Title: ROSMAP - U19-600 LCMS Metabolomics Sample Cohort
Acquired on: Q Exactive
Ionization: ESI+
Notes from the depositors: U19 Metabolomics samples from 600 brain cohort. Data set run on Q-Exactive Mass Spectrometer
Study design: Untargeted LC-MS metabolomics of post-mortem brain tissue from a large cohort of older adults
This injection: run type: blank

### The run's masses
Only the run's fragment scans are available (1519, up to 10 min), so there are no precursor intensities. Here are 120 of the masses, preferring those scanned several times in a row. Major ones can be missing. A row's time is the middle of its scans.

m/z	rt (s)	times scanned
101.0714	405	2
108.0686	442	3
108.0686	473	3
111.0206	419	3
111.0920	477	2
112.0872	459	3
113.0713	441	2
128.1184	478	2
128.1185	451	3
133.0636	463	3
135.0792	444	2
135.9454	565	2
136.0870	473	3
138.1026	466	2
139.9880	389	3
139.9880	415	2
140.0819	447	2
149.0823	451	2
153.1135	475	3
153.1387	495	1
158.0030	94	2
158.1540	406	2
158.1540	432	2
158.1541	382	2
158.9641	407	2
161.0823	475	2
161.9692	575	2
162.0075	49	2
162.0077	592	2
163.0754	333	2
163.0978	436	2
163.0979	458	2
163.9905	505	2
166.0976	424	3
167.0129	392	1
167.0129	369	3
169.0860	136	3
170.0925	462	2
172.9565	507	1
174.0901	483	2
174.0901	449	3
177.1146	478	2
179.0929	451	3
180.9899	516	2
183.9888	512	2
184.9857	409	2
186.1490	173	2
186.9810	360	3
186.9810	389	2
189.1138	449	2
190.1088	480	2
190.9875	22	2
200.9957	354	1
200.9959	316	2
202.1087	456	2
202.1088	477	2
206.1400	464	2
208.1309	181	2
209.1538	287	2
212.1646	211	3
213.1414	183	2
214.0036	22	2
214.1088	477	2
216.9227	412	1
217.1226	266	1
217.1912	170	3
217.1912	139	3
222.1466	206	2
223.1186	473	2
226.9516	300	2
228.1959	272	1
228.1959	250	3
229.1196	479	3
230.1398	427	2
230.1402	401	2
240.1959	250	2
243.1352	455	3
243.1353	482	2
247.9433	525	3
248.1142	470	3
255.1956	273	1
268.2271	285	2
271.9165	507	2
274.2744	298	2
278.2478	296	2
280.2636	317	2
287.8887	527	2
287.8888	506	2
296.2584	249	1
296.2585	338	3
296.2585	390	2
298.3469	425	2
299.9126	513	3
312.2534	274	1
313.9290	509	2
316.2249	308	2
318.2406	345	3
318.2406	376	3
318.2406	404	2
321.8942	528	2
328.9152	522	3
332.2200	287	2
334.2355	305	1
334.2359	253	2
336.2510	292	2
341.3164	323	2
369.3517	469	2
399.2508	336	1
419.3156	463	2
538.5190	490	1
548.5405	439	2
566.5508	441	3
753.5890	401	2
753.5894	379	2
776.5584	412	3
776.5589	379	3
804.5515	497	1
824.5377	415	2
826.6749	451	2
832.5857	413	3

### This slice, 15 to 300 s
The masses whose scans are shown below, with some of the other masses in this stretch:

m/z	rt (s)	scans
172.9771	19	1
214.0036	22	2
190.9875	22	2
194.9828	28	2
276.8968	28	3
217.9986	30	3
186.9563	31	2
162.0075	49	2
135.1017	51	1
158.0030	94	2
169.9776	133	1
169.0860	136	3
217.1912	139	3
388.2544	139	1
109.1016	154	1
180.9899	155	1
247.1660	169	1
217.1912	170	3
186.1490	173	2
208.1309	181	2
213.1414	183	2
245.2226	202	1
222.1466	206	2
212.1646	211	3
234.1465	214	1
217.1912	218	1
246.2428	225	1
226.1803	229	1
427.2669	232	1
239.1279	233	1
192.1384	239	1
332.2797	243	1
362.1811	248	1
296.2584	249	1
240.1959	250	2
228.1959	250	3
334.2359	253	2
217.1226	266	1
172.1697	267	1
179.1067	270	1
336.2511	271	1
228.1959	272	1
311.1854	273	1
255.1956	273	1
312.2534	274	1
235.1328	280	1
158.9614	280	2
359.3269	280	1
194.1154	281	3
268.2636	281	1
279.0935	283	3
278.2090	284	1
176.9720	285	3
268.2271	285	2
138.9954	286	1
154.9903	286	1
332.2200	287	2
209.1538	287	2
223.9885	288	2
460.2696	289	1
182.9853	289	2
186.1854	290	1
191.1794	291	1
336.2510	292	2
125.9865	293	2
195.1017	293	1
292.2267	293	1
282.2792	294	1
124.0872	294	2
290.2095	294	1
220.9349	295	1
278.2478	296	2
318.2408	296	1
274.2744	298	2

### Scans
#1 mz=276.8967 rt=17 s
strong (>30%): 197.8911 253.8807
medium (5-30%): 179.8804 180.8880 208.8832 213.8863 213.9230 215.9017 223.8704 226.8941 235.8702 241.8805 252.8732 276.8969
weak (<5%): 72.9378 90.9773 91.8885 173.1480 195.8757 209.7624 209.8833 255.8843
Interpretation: Likely inorganic or metal-containing ion.

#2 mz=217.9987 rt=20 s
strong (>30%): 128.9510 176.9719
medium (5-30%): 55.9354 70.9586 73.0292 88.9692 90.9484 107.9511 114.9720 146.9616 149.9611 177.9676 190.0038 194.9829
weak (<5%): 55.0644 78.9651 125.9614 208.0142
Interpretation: Likely inorganic or metal-containing ion.

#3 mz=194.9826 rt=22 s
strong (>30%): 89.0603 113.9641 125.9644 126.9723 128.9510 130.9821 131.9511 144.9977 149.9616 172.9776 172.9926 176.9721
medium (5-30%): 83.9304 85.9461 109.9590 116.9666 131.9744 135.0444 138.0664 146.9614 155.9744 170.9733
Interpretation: Likely inorganic or metal-containing ion.

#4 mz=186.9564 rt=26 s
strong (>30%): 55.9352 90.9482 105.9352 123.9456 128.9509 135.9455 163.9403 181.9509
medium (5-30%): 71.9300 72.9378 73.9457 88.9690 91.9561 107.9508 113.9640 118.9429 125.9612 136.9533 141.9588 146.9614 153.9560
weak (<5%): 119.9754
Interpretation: Likely inorganic or metal-containing ion.

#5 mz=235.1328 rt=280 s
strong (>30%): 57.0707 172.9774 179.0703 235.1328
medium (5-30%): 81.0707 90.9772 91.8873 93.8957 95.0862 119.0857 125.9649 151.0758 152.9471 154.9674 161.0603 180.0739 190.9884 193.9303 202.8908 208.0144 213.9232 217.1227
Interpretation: C14H19O3+; most likely C14H18O3 as [M+H]+. No structure assigned.
Peak formulas, by exact mass:
- m/z 57.0707 C4H9+
- m/z 81.0707 C6H9+
- m/z 95.0862 C7H11+
- m/z 119.0857 C9H11+
- m/z 151.0758 C9H11O2+ (C5H8O lost)
- m/z 161.0603 C10H9O2+ (C4H10O lost)
- m/z 179.0703 C10H11O3+ (C4H8 lost)
- m/z 217.1227 C14H17O2+ (H2O lost)
- m/z 235.1328 C14H19O3+ (precursor)

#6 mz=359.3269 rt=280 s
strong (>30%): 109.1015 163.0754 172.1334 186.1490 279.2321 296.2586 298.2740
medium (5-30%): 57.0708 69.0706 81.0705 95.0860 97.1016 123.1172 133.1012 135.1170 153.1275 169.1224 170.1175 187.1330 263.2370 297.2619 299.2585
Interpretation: Best ion formula, uncertain: C20H43N2O3+. This ion alone may not settle the call.
Peak formulas, by exact mass:
- m/z 57.0708 C4H9+
- m/z 69.0706 C5H9+
- m/z 81.0705 C6H9+
- m/z 95.0860 C7H11+
- m/z 97.1016 C7H13+
- m/z 109.1015 C8H13+
- m/z 123.1172 C9H15+
- m/z 133.1012 C10H13+
- m/z 135.1170 C10H15+
- m/z 153.1275 C10H17O+
- m/z 169.1224 C10H17O2+
- m/z 170.1175 C9H16NO2+
- m/z 172.1334 C9H18NO2+
- m/z 186.1490 C10H20NO2+
- m/z 187.1330 C10H19O3+
- m/z 263.2370 C18H31O+
- m/z 296.2586 C18H34NO2+
- m/z 298.2740 C18H36NO2+ (C2H7NO lost)
- m/z 299.2585 C18H35O3+ (C2H8N2 lost)

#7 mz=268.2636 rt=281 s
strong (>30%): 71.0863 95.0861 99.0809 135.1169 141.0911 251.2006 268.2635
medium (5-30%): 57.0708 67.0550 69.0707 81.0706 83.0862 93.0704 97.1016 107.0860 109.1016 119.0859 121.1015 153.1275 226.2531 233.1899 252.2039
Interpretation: Best ion formula, uncertain: C17H34NO+.
Peak formulas, by exact mass:
- m/z 57.0708 C4H9+
- m/z 67.0550 C5H7+
- m/z 69.0707 C5H9+
- m/z 71.0863 C5H11+
- m/z 81.0706 C6H9+
- m/z 83.0862 C6H11+
- m/z 93.0704 C7H9+
- m/z 95.0861 C7H11+
- m/z 97.1016 C7H13+
- m/z 99.0809 C6H11O+
- m/z 107.0860 C8H11+
- m/z 109.1016 C8H13+
- m/z 119.0859 C9H11+
- m/z 121.1015 C9H13+
- m/z 135.1169 C10H15+
- m/z 153.1275 C10H17O+
- m/z 226.2531 C15H32N+ (C2H2O lost)
- m/z 268.2635 C17H34NO+ (precursor)

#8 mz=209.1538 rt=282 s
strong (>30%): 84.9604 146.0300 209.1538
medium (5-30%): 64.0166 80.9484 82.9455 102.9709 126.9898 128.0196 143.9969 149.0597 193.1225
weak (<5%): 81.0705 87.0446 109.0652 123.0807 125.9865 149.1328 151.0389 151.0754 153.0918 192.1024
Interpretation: Composition C13H21O2+; not identified further. This scan alone may not settle the call.

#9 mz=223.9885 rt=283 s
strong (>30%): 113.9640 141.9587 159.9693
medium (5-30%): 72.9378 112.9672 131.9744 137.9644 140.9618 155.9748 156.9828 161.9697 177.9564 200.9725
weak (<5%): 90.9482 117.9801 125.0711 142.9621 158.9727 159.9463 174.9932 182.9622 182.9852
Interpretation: Likely inorganic or metal-containing ion.

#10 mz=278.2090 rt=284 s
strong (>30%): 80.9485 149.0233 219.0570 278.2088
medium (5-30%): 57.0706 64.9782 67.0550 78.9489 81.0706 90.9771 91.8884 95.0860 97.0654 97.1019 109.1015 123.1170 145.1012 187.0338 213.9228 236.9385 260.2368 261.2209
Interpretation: Composition C15H29NNaO2+; not identified further. This ion alone may not settle the call. Much of the strong signal is not assigned to this ion.

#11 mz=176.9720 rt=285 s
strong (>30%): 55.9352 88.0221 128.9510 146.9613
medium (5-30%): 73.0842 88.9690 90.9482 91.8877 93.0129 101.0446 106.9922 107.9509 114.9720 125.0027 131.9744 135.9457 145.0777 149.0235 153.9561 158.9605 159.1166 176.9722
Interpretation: Likely inorganic or metal-containing ion.

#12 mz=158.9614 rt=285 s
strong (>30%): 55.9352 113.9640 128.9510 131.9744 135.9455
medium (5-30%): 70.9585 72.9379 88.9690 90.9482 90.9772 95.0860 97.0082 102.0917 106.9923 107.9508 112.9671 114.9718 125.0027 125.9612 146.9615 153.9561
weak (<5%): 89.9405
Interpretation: Likely salt cluster ion.

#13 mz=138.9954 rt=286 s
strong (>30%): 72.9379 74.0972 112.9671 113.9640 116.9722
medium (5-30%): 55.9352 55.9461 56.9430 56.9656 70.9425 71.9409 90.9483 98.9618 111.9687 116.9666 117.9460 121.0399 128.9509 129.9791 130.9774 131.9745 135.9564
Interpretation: Likely inorganic or metal-containing ion.

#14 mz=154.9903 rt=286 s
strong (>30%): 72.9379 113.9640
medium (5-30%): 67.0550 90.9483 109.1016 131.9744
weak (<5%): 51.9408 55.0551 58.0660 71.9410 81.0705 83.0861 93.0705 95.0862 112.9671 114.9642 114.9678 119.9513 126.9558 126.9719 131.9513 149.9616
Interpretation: Likely inorganic or metal-containing ion.

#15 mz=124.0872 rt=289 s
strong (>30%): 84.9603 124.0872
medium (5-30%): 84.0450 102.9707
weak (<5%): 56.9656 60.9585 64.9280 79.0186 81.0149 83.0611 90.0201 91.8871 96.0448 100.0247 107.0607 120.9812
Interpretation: Best ion formula, uncertain: C6H10N3+. This scan alone may not settle the call.

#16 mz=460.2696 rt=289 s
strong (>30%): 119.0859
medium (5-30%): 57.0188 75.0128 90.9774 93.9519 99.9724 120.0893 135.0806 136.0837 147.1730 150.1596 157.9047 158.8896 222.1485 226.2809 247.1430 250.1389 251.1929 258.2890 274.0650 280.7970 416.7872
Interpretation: No annotation.

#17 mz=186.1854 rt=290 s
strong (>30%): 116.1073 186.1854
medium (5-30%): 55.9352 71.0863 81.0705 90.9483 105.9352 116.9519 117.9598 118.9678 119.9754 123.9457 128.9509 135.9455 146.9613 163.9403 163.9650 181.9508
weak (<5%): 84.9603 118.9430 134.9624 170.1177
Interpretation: C11H24NO+; most likely C11H23NO as [M+H]+. No structure assigned.

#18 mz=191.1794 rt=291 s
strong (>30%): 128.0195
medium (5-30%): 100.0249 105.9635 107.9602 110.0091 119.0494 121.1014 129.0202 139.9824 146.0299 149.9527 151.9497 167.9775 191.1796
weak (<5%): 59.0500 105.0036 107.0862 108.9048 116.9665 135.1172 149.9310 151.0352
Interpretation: Best ion formula, uncertain: C14H23+. This scan alone may not settle the call. Much of the strong signal is not assigned to this ion.

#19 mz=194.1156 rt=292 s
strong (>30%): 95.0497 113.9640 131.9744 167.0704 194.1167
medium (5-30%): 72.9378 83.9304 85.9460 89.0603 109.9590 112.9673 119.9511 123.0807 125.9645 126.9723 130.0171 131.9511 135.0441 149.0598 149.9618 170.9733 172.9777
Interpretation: Likely inorganic or metal-containing ion. This scan alone may not settle the call.

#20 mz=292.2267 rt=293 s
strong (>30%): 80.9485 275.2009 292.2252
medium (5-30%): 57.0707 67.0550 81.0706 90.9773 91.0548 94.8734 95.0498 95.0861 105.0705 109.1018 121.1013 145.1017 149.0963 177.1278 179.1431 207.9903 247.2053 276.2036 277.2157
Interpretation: Mass differences fit NH3 to 275.2009, CH3NO to 247.2053.

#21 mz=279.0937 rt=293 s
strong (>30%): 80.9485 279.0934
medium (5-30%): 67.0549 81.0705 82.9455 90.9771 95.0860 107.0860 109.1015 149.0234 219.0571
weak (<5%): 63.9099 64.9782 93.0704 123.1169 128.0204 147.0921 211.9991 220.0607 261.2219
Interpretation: Best ion formula, uncertain: C18H16OP+.

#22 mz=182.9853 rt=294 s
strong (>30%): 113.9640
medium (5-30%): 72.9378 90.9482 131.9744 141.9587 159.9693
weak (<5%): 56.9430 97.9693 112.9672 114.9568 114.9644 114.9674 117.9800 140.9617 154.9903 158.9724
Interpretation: Likely inorganic or metal-containing ion.

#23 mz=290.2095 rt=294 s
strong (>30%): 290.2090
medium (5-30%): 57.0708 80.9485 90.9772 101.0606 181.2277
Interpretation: Composition C16H29NNaO2+; not identified further. This ion alone may not settle the call.

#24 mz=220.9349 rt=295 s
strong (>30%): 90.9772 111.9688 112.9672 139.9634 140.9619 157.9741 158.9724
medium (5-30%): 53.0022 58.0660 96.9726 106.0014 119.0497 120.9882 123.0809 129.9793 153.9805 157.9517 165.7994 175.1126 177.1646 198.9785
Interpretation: Likely inorganic or metal-containing ion.

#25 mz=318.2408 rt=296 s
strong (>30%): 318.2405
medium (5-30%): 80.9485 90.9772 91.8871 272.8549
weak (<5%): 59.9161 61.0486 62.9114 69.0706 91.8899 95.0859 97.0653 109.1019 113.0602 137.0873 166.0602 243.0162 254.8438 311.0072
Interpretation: Best ion formula, uncertain: C18H33NNaO2+. This ion alone may not settle the call.

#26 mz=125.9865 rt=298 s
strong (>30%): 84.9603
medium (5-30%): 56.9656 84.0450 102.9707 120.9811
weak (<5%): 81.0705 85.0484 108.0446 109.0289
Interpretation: Likely calcium adduct ion: CaC3H4NO2+.

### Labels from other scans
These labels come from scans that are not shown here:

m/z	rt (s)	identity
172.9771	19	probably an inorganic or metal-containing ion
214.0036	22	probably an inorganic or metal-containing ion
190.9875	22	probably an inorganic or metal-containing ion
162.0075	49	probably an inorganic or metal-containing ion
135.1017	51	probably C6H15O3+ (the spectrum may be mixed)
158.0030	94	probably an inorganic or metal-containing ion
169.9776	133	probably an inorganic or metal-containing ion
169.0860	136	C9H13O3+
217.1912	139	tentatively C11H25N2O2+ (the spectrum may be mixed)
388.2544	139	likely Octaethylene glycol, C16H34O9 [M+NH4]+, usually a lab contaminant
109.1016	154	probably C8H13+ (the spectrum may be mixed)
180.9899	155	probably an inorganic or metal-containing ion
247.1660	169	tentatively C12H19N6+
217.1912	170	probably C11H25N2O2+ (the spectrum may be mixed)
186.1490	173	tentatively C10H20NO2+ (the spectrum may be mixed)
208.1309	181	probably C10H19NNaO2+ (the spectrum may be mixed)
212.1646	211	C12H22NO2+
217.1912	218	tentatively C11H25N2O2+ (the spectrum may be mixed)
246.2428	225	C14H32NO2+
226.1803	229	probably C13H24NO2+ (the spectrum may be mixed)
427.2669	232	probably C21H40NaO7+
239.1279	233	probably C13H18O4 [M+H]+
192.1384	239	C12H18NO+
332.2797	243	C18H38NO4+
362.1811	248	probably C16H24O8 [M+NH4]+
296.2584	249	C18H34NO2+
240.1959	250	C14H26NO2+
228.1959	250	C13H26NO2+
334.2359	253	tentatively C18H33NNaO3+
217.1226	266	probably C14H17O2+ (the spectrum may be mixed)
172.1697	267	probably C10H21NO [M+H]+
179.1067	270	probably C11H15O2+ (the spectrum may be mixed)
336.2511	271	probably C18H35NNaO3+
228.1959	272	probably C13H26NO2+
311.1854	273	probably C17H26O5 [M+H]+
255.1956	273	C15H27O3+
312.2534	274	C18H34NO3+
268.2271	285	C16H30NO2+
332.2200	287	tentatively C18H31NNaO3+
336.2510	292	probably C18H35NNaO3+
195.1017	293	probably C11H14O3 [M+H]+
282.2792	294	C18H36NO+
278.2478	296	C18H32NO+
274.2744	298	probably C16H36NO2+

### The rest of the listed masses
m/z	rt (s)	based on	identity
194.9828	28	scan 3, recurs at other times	probably an inorganic or metal-containing ion (perhaps background, or a peak's tail)
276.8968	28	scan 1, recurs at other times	probably an inorganic or metal-containing ion (perhaps background, or a peak's tail)
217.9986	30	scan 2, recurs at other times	probably an inorganic or metal-containing ion (perhaps background, or a peak's tail)
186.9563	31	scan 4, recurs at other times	probably an inorganic or metal-containing ion (perhaps background, or a peak's tail)
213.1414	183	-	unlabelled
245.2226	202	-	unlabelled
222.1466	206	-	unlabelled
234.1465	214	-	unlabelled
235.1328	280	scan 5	probably C14H18O3 [M+H]+
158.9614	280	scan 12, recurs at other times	probably a salt cluster ion (perhaps background, or a peak's tail)
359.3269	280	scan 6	tentatively C20H43N2O3+
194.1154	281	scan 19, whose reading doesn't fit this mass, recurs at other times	unlabelled (perhaps background, or a peak's tail)
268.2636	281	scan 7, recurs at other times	tentatively C17H34NO+ (perhaps background, or a peak's tail)
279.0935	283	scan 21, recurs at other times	tentatively C18H16OP+ (perhaps background, or a peak's tail)
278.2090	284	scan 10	probably C15H29NNaO2+ (the spectrum may be mixed)
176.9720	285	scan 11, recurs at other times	probably an inorganic or metal-containing ion (perhaps background, or a peak's tail)
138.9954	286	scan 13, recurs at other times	probably an inorganic or metal-containing ion (perhaps background, or a peak's tail)
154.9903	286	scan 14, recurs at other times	probably an inorganic or metal-containing ion (perhaps background, or a peak's tail)
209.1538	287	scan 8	probably C13H21O2+
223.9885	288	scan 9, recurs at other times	probably an inorganic or metal-containing ion (perhaps background, or a peak's tail)
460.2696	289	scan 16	unlabelled
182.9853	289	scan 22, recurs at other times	probably an inorganic or metal-containing ion (perhaps background, or a peak's tail)
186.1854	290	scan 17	probably C11H23NO [M+H]+
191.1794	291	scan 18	tentatively C14H23+ (the spectrum may be mixed)
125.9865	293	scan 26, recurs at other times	probably a calcium adduct ion (perhaps background, or a peak's tail)
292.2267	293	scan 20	unlabelled
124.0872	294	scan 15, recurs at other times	tentatively C6H10N3+ (perhaps background, or a peak's tail)
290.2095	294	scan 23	probably C16H29NNaO2+
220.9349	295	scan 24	probably an inorganic or metal-containing ion
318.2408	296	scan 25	tentatively C18H33NNaO2+